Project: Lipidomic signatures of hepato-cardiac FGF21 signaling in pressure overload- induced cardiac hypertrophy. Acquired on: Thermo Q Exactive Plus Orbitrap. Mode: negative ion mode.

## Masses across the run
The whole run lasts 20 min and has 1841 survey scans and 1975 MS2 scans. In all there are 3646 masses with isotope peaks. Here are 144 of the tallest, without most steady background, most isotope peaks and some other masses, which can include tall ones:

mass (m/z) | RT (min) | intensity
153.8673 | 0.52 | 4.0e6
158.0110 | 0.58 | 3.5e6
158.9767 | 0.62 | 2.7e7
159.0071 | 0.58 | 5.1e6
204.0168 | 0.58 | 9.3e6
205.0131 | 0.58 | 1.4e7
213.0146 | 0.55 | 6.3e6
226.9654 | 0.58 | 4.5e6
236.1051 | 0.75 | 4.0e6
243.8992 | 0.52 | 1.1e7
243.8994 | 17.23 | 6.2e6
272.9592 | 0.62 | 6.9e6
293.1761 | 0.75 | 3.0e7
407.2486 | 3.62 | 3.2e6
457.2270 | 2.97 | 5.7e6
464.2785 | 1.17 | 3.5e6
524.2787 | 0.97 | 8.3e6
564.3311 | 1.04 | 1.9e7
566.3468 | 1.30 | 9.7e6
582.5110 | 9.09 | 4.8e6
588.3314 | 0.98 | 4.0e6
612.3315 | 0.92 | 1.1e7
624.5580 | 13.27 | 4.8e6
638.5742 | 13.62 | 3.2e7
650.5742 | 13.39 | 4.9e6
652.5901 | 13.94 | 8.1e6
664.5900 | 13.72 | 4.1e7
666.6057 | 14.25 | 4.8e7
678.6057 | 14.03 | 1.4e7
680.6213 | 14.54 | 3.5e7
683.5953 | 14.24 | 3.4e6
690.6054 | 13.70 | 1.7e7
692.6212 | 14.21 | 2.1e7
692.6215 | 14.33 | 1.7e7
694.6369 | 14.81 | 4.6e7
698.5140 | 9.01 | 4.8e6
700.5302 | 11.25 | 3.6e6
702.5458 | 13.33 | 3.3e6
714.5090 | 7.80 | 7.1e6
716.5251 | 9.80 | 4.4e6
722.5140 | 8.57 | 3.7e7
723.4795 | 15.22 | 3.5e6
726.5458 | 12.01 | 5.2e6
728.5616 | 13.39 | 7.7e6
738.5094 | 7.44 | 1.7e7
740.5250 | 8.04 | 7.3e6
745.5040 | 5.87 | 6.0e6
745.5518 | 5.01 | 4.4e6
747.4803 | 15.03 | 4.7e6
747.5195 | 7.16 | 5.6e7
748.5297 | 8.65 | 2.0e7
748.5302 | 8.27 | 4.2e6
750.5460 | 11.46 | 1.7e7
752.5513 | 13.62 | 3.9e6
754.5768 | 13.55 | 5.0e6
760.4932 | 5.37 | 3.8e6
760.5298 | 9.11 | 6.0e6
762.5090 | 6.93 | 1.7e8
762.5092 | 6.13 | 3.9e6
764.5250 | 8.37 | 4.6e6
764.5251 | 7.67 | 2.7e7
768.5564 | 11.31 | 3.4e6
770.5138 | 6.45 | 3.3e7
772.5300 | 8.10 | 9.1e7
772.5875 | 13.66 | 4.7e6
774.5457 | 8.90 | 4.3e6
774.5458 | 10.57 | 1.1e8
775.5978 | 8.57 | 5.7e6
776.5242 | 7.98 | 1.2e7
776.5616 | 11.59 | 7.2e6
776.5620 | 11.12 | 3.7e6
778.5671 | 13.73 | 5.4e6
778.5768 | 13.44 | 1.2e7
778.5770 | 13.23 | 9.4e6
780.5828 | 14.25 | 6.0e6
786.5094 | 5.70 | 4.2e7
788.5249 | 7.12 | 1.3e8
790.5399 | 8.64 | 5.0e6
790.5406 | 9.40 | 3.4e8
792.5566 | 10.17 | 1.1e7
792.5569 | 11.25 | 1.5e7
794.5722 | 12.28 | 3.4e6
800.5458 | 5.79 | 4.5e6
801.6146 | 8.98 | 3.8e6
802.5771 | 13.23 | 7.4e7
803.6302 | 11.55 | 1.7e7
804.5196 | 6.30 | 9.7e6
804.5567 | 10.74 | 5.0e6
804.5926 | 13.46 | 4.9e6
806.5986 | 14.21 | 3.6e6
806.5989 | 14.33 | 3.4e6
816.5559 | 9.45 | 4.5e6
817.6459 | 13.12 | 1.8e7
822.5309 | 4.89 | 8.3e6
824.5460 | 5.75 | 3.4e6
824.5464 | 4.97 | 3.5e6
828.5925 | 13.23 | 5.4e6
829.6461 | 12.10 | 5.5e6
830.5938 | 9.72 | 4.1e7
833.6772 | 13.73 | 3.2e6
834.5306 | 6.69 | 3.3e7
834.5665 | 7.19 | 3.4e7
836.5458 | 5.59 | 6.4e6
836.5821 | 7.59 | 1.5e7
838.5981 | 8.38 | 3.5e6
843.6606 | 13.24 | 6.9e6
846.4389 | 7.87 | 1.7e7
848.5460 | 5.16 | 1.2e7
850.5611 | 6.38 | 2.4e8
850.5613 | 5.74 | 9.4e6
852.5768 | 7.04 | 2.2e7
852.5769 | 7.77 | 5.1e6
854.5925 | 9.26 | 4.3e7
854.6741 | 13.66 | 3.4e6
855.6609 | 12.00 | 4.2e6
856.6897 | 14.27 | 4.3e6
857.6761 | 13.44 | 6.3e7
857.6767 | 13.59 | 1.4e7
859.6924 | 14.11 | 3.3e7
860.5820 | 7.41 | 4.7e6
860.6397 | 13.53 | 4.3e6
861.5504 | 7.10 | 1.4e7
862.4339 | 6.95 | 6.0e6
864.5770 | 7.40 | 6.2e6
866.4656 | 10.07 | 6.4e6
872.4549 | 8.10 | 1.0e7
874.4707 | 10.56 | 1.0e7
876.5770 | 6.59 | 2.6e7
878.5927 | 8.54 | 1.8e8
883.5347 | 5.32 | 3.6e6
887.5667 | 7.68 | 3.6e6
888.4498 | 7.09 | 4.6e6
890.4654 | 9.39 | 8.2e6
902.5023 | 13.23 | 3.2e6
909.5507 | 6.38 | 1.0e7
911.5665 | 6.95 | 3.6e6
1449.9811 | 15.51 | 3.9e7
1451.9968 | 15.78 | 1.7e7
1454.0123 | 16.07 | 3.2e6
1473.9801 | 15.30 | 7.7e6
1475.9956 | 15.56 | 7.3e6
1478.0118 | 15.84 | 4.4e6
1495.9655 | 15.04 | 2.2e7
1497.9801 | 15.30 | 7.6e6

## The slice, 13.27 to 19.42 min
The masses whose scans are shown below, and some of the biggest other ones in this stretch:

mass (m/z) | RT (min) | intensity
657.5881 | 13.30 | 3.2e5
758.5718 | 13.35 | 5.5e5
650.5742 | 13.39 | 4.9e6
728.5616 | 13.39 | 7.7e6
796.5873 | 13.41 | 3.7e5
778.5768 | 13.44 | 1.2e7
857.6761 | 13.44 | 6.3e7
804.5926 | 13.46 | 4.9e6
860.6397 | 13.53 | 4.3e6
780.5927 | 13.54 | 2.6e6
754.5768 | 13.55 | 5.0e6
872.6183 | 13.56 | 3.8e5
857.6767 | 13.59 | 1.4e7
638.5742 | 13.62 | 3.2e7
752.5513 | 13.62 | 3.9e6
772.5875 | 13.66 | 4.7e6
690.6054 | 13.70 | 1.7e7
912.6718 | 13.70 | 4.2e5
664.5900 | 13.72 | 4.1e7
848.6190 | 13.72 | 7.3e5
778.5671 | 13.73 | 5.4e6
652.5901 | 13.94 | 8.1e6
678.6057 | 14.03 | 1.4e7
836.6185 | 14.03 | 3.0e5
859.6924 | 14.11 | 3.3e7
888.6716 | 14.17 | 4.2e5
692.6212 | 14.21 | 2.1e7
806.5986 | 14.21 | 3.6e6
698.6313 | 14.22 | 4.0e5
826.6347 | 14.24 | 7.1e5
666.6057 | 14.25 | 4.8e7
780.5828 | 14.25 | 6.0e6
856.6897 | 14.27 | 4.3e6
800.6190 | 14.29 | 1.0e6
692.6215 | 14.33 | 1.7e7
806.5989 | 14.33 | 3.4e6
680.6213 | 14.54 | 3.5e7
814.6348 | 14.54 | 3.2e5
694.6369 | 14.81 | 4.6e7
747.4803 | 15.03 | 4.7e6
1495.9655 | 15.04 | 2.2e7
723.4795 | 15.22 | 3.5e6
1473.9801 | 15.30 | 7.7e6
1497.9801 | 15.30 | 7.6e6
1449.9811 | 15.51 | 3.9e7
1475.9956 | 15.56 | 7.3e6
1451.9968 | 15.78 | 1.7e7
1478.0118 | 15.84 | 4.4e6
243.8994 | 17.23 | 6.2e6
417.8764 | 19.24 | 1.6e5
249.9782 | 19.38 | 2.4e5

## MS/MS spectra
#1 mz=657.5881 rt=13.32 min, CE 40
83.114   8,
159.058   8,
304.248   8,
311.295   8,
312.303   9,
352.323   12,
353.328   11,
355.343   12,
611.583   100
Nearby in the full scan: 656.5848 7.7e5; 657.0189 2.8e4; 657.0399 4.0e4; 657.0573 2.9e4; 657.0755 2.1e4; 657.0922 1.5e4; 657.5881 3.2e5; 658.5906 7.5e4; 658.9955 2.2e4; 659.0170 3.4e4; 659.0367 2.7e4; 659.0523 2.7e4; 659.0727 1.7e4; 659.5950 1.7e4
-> Ion formula C39H78NO6-; adduct and structure open. What was isolated is the M+1 isotope of that ion.

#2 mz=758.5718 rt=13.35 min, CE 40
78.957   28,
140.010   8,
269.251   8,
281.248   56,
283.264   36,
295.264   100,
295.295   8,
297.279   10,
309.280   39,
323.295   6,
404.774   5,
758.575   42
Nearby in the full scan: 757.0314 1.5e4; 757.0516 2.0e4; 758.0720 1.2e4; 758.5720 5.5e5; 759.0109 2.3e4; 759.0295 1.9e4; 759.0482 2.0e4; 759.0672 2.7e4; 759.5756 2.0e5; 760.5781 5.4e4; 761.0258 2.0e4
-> [M-H]- of PE 18:0_19:1, C42H82NO8P (rule-based lipid annotation). Chain lengths come from the fragments; sn-positions and double-bond positions are open.
Fragment ions: 758.575 C42H81NO8P- (precursor) | 323.295 C21H39O2- | 309.280 C20H37O2- | 297.279 C19H37O2- | 295.264 C19H35O2- | 283.264 C18H35O2- | 281.248 C18H33O2-

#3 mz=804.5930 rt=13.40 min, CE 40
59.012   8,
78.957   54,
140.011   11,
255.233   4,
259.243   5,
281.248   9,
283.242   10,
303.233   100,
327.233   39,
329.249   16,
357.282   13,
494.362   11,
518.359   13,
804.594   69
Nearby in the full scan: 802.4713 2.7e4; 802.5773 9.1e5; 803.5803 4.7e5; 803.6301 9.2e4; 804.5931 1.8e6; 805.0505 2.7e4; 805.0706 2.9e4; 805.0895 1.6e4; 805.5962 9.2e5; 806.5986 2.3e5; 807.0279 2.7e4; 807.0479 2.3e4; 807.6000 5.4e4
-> Likely formula C47H84NO7P ([M-H]-, ion C47H83NO7P-). Estimated probability 0.98. Likely class: Glycerophospholipids.
Fragment ions: 804.594 C47H83NO7P- (precursor) | 327.233 C22H31O2- | 303.233 C20H31O2- | 283.242 C21H31- | 281.248 C18H33O2- | 259.243 C19H31- | 140.011 C6H4O4-•

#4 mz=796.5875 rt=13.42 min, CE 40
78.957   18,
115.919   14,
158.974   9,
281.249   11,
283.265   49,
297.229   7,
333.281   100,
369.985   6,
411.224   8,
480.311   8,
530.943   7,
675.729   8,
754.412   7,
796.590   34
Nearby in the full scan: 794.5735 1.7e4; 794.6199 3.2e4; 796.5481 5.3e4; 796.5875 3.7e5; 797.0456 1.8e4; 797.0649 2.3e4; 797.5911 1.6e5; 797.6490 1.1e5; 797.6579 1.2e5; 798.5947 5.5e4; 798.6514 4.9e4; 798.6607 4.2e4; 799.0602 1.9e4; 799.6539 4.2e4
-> Likely formula C45H84NO8P ([M-H]-, ion C45H83NO8P-). Estimated probability 0.94. Likely class: Glycerophospholipids.
Fragment ions: 796.590 C45H83NO8P- (precursor) | 283.265 C18H35O2-

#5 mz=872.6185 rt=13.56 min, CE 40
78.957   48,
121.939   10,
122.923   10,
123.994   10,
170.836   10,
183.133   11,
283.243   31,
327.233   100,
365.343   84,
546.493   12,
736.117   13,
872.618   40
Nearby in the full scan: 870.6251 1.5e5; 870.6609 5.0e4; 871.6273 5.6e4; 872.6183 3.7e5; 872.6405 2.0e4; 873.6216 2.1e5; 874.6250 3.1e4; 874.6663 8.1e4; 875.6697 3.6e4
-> Likely formula C51H88NO8P ([M-H]-, ion C51H87NO8P-). Estimated probability 0.97. Likely class: Glycerophospholipids.
Fragment ions: 872.618 C51H87NO8P- (precursor) | 365.343 C24H45O2- | 327.233 C22H31O2- | 283.243 C21H31-

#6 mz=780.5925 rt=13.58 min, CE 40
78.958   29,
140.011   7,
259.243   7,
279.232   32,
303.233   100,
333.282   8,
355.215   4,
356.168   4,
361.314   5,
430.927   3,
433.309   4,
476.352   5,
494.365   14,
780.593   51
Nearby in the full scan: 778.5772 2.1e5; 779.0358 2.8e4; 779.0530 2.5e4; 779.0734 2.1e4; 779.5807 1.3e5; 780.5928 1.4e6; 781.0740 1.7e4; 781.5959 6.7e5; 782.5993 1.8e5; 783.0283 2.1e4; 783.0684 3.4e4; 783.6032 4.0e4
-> [M-H]- of PE O-40:4, C45H84NO7P. Estimated probability 0.96.
Fragment ions: 780.593 C45H83NO7P- (precursor) | 303.233 C20H31O2- | 279.232 C18H31O2- | 259.243 C19H31-

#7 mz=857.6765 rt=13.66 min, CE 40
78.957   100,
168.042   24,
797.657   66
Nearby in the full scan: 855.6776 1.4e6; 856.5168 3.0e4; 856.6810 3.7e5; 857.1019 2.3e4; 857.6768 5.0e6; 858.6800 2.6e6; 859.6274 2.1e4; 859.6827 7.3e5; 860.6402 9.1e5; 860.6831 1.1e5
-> Ion formula C48H94N2O8P-; adduct and structure open. Some main peaks are unassigned, so the spectrum may be mixed.

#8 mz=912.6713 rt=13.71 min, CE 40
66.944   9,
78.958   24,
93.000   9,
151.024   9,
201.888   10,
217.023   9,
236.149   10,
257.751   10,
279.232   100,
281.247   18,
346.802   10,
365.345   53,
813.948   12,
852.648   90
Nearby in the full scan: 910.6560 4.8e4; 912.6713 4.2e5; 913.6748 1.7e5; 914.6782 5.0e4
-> [M+HCOO]- of PC 42:3, C50H94NO8P. Estimated probability 0.95.
Fragment ions: 852.648 C49H91NO8P- (C2H4O2 lost) | 279.232 C18H31O2- | 236.149 C10H22NO5- | 151.024 C4H7O6-

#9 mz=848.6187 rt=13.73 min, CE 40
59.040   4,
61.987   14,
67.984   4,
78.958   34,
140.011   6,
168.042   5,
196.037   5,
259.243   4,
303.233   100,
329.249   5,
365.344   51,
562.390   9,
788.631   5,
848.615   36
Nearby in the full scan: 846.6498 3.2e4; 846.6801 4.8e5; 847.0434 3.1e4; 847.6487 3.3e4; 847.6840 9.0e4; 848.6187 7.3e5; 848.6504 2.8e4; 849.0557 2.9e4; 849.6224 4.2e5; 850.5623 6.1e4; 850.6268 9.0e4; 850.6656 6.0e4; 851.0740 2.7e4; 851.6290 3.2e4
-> Lipid: PE 20:4_24:1 (C49H88NO8P, [M-H]-). Chain lengths come from the fragments; sn-positions and double-bond positions are open.
Fragment ions: 848.615 C49H87NO8P- (precursor) | 329.249 C22H33O2- | 303.233 C20H31O2- | 259.243 C19H31- | 196.037 C5H11NO5P- | 140.011 C2H7NO4P-

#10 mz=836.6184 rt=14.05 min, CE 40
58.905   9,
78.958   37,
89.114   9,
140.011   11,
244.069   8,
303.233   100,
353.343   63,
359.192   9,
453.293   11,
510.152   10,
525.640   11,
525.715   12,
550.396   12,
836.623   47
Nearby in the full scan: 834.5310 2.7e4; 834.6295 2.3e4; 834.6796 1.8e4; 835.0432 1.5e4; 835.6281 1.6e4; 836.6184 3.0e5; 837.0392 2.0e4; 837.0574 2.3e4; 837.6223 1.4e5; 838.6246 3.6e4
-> phosphatidylethanolamine; PE 20:4_23:0; C48H88NO8P; [M-H]-.
Fragment ions: 836.623 C48H87NO8P- (precursor) | 353.343 C23H45O2- | 303.233 C20H31O2- | 140.011 C6H4O4-•

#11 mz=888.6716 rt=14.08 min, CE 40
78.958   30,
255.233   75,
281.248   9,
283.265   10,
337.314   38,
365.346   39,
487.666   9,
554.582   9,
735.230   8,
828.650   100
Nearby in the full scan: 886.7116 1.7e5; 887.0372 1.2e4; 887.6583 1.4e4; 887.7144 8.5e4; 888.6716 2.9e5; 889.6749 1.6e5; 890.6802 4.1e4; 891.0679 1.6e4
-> Likely formula C48H94NO8P ([M+HCOO]-, ion C49H95NO10P-). Estimated probability 0.95.
Fragment ions: 828.650 C47H91NO8P- (C2H4O2 lost) | 283.265 C18H35O2- | 281.248 C18H33O2- | 255.233 C16H31O2-

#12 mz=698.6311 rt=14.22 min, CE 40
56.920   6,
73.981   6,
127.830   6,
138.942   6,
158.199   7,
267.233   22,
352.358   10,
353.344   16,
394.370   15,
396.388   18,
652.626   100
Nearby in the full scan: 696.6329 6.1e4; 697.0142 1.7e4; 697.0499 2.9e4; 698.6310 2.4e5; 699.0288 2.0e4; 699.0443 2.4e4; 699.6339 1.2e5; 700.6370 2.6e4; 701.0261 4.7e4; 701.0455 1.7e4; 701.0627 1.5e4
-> Ion formula C42H84NO6-; adduct and structure open. Estimated probability 1.00. Likely class: Sphingolipids.
Fragment ions: 652.626 C41H82NO4- (CH2O2 lost) | 394.370 C25H48NO2- | 352.358 C23H46NO- | 267.233 C17H31O2-

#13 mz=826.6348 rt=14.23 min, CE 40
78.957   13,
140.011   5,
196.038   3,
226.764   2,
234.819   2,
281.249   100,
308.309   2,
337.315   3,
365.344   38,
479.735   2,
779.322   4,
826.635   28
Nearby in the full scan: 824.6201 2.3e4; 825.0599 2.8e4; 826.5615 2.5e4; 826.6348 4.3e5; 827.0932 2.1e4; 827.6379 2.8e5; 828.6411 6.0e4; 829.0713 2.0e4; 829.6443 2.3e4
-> Lipid: PE 18:1_24:1 (C47H90NO8P, [M-H]-). Double-bond positions are not determined.
Fragment ions: 826.635 C47H89NO8P- (precursor) | 281.249 C18H33O2-

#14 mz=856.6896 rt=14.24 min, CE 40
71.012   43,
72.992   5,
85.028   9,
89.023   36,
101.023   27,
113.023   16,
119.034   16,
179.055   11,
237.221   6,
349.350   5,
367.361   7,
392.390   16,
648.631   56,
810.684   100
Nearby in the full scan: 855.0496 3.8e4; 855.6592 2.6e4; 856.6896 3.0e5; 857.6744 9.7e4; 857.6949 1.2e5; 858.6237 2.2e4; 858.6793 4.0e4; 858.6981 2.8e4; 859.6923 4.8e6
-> Ion formula C49H94NO10-; adduct and structure open. Estimated probability 0.99.
Fragment ions: 810.684 C48H92NO8- (CH2O2 lost) | 648.631 C42H82NO3- | 392.390 C26H50NO- | 179.055 C6H11O6-

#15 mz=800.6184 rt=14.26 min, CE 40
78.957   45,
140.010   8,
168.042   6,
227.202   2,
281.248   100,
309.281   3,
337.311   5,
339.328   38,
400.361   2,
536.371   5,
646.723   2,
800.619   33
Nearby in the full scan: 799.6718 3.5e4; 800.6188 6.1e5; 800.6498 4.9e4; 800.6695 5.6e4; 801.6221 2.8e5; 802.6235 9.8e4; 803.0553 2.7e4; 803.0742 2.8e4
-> phosphatidylethanolamine; PE 18:1_22:0; C45H88NO8P; [M-H]-. Chain lengths come from the fragments; sn-positions and double-bond positions are open.
Fragment ions: 800.619 C45H87NO8P- (precursor) | 536.371 C27H55NO7P- | 339.328 C22H43O2- | 337.311 C22H41O2- | 281.248 C18H33O2-

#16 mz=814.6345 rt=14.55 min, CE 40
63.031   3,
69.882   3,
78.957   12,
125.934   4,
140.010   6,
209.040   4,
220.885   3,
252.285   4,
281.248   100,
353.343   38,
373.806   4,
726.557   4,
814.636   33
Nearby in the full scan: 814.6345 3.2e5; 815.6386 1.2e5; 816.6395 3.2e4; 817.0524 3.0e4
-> Level 3: PE 18:1_23:0 | C46H90NO8P | [M-H]-.
Fragment ions: 814.636 C46H89NO8P- (precursor) | 726.557 C45H77NO4P- | 281.248 C18H33O2-

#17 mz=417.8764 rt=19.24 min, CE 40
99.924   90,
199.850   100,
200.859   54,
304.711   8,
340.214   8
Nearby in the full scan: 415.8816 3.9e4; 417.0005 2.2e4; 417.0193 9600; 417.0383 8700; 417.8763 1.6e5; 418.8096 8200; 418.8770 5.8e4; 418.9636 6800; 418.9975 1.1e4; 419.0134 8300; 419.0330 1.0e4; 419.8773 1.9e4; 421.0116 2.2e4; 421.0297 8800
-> Likely inorganic or metal-containing ion. Estimated probability 0.65.

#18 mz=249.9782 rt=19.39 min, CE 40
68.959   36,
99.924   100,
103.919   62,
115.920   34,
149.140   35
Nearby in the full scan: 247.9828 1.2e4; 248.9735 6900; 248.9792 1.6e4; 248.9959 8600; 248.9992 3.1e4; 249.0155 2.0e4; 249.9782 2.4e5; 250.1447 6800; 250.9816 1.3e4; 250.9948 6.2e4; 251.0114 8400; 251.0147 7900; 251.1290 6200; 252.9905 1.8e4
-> Likely inorganic or metal-containing ion. Estimated probability 0.65.

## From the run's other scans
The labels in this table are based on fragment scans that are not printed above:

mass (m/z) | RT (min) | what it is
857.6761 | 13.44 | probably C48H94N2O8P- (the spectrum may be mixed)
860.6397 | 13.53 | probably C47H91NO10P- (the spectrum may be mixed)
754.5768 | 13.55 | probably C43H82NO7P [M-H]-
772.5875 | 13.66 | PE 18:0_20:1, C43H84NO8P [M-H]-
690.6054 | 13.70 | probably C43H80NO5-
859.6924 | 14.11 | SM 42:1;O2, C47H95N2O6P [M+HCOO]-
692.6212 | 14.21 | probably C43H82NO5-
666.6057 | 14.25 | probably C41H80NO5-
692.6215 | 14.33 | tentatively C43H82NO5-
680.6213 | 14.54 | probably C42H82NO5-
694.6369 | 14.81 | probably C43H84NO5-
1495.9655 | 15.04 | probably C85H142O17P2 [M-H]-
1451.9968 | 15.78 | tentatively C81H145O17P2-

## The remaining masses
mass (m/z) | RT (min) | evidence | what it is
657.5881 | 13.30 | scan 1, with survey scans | probably an isotope peak of 656.5848
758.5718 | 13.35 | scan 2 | PE 18:0_19:1, C42H82NO8P [M-H]-
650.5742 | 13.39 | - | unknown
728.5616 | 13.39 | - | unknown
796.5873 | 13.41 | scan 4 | probably C45H84NO8P [M-H]-
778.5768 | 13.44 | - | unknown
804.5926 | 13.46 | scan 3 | probably C47H84NO7P [M-H]-
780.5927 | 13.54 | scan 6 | PE O-40:4, C45H84NO7P [M-H]-
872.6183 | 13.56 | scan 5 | probably C51H88NO8P [M-H]-
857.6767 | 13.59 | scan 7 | probably C48H94N2O8P- (the spectrum may be mixed)
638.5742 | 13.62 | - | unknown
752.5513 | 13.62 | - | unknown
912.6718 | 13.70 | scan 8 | PC 42:3, C50H94NO8P [M+HCOO]-
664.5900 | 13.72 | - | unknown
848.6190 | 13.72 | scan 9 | PE 20:4_24:1, C49H88NO8P [M-H]-
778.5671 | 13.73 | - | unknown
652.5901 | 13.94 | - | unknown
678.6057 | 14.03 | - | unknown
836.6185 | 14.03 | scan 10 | PE 20:4_23:0, C48H88NO8P [M-H]-
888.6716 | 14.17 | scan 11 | probably C48H94NO8P [M+HCOO]-
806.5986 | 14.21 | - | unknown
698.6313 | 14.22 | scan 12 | C42H84NO6-
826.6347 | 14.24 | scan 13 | PE 18:1_24:1, C47H90NO8P [M-H]-
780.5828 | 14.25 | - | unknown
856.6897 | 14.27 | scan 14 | C49H94NO10-
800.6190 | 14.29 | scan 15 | PE 18:1_22:0, C45H88NO8P [M-H]-
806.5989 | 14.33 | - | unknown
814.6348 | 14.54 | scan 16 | PE 18:1_23:0, C46H90NO8P [M-H]-
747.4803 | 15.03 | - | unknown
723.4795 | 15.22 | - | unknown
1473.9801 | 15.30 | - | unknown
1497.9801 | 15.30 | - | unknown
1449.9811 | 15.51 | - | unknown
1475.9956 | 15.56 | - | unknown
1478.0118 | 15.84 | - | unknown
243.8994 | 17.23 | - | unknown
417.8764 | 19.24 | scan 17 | probably an inorganic or metal-containing ion
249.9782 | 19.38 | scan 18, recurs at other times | probably an inorganic or metal-containing ion (perhaps background, or a peak's tail)